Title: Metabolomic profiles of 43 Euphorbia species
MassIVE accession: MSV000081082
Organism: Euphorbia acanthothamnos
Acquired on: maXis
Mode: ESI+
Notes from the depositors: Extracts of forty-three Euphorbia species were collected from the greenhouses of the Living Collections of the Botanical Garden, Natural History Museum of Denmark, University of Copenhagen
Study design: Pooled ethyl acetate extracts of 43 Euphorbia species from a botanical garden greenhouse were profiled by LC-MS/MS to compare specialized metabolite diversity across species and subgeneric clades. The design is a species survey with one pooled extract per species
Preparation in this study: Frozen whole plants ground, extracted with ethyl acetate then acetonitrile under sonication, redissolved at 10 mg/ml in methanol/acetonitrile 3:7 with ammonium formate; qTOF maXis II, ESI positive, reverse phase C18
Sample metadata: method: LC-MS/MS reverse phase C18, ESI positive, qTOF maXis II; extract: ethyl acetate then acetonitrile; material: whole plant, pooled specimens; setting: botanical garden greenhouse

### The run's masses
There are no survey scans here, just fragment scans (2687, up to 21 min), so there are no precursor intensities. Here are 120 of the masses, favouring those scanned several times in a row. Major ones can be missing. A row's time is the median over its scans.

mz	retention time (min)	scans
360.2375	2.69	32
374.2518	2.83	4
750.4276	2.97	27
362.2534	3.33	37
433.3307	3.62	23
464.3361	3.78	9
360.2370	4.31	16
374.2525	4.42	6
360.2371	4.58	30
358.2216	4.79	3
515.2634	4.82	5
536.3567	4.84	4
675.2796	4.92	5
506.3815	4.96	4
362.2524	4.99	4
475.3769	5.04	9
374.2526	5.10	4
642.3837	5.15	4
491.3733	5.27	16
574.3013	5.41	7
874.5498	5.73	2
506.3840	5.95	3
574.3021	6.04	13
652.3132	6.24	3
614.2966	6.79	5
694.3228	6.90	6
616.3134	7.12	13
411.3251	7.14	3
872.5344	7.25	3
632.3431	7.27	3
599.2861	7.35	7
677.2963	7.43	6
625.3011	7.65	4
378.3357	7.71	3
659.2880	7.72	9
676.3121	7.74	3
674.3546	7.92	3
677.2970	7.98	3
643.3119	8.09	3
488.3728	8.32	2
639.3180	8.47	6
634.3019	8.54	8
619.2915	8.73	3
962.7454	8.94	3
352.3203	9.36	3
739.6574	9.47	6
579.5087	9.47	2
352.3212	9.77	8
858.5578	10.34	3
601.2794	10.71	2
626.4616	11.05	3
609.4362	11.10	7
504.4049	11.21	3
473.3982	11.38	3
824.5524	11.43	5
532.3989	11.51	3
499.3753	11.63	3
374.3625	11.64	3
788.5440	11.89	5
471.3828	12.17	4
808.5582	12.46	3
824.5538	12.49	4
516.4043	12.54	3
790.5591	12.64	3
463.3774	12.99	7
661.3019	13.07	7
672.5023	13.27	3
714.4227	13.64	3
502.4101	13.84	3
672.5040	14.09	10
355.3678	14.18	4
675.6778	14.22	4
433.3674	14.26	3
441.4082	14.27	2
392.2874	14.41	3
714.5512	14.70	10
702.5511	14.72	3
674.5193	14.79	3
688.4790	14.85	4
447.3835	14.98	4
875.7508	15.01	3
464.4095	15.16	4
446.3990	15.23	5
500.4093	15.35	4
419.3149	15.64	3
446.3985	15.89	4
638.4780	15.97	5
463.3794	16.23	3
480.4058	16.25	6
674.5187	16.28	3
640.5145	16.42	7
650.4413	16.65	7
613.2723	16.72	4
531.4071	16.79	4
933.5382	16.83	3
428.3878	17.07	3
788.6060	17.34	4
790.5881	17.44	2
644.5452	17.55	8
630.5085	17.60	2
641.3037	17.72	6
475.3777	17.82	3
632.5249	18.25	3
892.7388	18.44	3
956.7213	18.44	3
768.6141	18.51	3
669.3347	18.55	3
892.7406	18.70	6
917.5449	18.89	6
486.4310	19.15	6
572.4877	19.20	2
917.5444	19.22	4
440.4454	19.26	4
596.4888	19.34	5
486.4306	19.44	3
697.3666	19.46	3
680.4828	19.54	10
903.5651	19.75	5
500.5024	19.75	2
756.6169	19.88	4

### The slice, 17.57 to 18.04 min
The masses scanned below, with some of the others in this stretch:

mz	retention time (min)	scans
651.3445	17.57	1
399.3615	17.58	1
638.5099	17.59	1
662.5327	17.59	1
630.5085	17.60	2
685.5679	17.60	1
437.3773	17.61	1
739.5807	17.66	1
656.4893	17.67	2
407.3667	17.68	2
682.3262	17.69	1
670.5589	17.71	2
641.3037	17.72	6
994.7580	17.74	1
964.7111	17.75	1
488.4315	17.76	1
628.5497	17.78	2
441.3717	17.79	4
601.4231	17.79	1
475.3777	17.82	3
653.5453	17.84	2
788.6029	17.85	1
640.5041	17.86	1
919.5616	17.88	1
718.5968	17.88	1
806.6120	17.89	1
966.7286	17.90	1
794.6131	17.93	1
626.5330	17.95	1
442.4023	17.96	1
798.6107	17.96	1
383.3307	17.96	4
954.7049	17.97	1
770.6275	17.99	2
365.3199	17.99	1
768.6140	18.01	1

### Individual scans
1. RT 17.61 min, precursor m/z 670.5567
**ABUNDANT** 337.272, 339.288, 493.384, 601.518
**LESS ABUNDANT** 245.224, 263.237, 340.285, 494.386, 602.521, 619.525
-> C39H76NO7+; most likely C39H72O7 as [M+NH4]+. No structure assigned.

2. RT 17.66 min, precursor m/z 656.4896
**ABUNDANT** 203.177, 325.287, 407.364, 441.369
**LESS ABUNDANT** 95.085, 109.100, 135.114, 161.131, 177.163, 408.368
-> Fragments: 441.369 C30H49O2+, 407.364 C30H47+, 325.287 C24H37+, 177.163 C13H21+, 109.100 C8H13+, 95.085 C7H11+. Ion formula probably C40H66NO6+.

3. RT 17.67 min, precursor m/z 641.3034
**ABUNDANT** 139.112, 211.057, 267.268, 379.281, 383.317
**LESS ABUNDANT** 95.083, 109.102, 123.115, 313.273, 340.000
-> Fragments with one fitting formula: 123.115 C9H15+.

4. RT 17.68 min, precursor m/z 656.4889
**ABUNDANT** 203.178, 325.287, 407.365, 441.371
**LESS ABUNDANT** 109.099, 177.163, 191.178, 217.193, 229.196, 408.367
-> Fragments: 441.371 C30H49O2+, 407.365 C30H47+. Ion formula probably C40H66NO6+.

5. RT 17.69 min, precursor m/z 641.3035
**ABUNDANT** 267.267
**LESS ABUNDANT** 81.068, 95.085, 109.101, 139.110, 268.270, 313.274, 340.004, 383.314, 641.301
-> Ranked ion formulas (unconfirmed): C32H46N2NaO10+, score 0.10. Fragments with one fitting formula: 95.085 C7H11+.

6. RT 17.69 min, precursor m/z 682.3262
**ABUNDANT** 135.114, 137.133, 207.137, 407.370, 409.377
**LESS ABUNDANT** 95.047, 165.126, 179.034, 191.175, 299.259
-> Unknown.

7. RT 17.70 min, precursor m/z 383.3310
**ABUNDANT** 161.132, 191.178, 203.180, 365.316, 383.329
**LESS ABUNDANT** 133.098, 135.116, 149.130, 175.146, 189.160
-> Fragments with one fitting formula: 135.116 C10H15+.

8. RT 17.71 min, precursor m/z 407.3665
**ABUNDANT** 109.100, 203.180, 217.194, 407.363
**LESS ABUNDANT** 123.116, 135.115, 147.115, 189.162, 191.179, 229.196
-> Ion formula C30H47+; adduct and structure open.
Candidates for C30H50O2 [M+H-2H2O]+, with the chance of each: 13% Betulin, C=C(C)C1CCC2(CO)CCC3(C)C(CCC4C5(C)CCC(O)C(C)(C)C5CCC43C)C12 | 87% not listed

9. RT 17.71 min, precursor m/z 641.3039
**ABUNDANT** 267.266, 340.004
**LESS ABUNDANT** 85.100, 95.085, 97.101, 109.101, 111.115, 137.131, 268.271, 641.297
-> Ranked ion formulas (unconfirmed): C32H46N2NaO10+, score 0.15. Fragments with one fitting formula: 109.101 C8H13+, 97.101 C7H13+, 95.085 C7H11+, 85.100 C6H13+.

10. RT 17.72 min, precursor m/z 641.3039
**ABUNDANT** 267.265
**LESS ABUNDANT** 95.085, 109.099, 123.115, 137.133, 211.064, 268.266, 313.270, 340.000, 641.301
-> Fragments with one fitting formula: 95.085 C7H11+.

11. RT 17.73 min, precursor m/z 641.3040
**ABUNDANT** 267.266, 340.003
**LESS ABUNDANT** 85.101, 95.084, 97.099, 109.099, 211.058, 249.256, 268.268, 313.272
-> Ranked ion formulas (unconfirmed): C32H46N2NaO10+, score 0.17. Fragments with one fitting formula: 85.101 C6H13+.

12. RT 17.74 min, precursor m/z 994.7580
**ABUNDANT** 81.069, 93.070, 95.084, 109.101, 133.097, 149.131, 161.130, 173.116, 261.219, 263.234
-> Fragments with one fitting formula: 149.131 C11H17+, 109.101 C8H13+, 93.070 C7H9+, 81.069 C6H9+.

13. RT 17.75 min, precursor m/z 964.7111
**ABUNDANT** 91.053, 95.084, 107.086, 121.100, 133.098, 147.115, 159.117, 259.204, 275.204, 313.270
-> Fragments with one fitting formula: 91.053 C7H7+.

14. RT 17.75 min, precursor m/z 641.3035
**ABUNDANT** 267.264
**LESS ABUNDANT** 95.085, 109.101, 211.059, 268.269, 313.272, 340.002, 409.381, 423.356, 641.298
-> Fragments with one fitting formula: 109.101 C8H13+, 95.085 C7H11+.

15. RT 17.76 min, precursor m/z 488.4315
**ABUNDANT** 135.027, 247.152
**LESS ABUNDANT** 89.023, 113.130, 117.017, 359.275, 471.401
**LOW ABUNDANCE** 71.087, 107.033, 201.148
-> C28H58NO5+; most likely C28H54O5 as [M+NH4]+. No structure assigned.

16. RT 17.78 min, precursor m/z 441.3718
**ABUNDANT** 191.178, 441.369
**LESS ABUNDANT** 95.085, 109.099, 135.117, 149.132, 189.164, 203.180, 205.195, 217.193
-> Ion formula C30H49O2+; adduct and structure open. This scan alone may not settle the call.

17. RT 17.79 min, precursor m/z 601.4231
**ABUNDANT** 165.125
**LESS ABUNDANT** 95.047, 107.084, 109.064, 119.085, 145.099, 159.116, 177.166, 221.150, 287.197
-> Fragments with one fitting formula: 159.116 C12H15+, 119.085 C9H11+, 109.064 C7H9O+.

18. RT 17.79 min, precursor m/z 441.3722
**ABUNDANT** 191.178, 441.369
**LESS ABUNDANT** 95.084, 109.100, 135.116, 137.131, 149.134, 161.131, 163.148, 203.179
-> Ion formula C30H49O2+; adduct and structure open. This scan alone may not settle the call.

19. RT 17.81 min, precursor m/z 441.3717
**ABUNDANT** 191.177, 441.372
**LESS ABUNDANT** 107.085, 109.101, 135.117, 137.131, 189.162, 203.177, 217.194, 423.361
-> Ion formula C30H49O2+; adduct and structure open. Likely class: Prenol lipids.

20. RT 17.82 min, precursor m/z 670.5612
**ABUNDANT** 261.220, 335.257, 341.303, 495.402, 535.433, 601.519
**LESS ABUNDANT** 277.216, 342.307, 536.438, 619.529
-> Ion formula C39H76NO7+; adduct and structure open.

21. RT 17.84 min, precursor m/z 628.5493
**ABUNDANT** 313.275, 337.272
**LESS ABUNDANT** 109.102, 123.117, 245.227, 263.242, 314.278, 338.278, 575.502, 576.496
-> Ion formula C37H74NO6+; adduct and structure open.

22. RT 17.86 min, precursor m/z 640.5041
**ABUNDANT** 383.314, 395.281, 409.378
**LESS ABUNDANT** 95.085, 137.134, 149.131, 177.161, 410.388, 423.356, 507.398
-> Fragments with one fitting formula: 149.131 C11H17+, 95.085 C7H11+.

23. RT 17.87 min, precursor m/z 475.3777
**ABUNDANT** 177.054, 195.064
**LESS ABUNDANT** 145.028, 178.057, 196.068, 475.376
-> Assigned ions: 195.064 C10H11O4+, 177.054 C10H9O3+, 145.028 C9H5O2+. Tentatively icosyl (E)-3-(4-hydroxy-3-methoxyphenyl)prop-2-enoate, CCCCCCCCCCCCCCCCCCCCOC(=O)C=Cc1ccc(O)c(OC)c1 or a related isomer (C30H50O4, [M+H]+). Likely class: Cinnamic acids and derivatives.

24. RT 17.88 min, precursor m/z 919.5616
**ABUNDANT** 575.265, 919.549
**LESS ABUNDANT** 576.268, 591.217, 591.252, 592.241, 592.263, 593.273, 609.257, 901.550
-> No annotation.

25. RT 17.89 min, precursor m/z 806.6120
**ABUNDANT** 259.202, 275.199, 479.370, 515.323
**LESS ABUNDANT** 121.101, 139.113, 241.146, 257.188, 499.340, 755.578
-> Not annotated.

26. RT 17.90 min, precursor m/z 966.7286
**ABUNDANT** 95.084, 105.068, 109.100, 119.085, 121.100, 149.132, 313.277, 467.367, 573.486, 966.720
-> Ion formula probably C59H101NO7P+.

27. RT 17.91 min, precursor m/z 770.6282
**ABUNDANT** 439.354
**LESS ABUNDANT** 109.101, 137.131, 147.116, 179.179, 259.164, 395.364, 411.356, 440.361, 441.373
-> Fragments: 439.354 C30H47O2+, 395.364 C29H47+, 147.116 C11H15+, 137.131 C10H17+, 109.101 C8H13+. Ion formula probably C48H84NO6+.

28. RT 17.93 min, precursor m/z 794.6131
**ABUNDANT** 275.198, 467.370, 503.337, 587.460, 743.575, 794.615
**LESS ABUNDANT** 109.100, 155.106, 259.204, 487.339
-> Fragments with one fitting formula: 155.106 C9H15O2+, 109.100 C8H13+.

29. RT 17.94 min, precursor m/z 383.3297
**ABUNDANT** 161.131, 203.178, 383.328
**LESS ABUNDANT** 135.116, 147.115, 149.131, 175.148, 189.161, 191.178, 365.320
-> Assigned product ions: 203.178 C15H23+, 191.178 C14H23+, 175.148 C13H19+, 149.131 C11H17+, 147.115 C11H15+, 135.116 C10H15+. Ion formula C27H43O+; adduct and structure open.

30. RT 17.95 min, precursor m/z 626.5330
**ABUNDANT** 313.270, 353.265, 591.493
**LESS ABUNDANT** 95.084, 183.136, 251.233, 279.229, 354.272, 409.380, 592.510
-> Fragment formulas: 591.493 C37H67O5+, 353.265 C21H37O4+, 313.270 C19H37O3+, 279.229 C18H31O2+. Ion formula probably C37H72NO6+.

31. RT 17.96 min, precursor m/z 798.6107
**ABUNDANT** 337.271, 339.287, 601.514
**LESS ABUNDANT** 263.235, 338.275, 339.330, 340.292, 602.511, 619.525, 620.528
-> Level 3: MGDG 18:1_18:2 | C45H80O10 | [M+NH4]+.

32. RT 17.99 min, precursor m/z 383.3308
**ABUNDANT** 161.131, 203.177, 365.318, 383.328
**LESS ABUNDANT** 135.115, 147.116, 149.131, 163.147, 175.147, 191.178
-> Ion formula C27H43O+; adduct and structure open.

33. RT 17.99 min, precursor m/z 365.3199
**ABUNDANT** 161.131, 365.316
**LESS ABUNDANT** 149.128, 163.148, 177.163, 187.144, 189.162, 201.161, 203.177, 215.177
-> Ion formula C27H41+; adduct and structure open. Another ion of the same compound would help confirm this.

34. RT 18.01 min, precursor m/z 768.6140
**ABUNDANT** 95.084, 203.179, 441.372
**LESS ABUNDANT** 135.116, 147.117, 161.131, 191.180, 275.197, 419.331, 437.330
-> C48H82NO6+; most likely C48H78O6 as [M+NH4]+. No structure assigned.

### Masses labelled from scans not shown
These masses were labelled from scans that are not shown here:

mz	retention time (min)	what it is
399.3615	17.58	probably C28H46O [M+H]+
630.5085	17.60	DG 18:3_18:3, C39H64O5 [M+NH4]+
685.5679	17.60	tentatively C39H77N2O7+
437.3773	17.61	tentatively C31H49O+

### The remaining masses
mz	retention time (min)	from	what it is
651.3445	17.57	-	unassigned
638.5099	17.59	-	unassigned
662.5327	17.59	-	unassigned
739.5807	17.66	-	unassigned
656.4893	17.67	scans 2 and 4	tentatively C40H66NO6+
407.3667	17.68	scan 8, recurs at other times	C30H47+ (perhaps background, or a peak's tail)
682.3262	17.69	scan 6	unassigned
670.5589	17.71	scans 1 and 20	probably C39H72O7 [M+NH4]+
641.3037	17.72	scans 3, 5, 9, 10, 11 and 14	unassigned
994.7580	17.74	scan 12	unassigned
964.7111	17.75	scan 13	unassigned
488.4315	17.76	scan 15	probably C28H54O5 [M+NH4]+
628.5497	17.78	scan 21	C37H74NO6+
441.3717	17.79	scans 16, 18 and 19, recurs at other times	probably C30H49O2+ (perhaps background, or a peak's tail)
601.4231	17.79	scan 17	unassigned
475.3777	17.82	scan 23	tentatively icosyl (E)-3-(4-hydroxy-3-methoxyphenyl)prop-2-enoate or an isomer, C30H50O4 [M+H]+
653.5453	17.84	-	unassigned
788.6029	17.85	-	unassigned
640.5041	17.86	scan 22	unassigned
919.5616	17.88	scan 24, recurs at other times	unassigned (perhaps background, or a peak's tail)
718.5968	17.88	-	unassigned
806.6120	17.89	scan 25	unassigned
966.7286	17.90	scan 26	tentatively C59H101NO7P+
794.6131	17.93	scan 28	unassigned
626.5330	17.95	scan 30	tentatively C37H72NO6+
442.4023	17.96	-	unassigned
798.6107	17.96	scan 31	MGDG 18:1_18:2, C45H80O10 [M+NH4]+
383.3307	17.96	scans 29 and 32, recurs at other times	C27H43O+ (perhaps background, or a peak's tail)
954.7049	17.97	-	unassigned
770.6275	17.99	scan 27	tentatively C48H84NO6+
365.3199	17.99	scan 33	probably C27H41+
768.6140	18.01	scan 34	probably C48H78O6 [M+NH4]+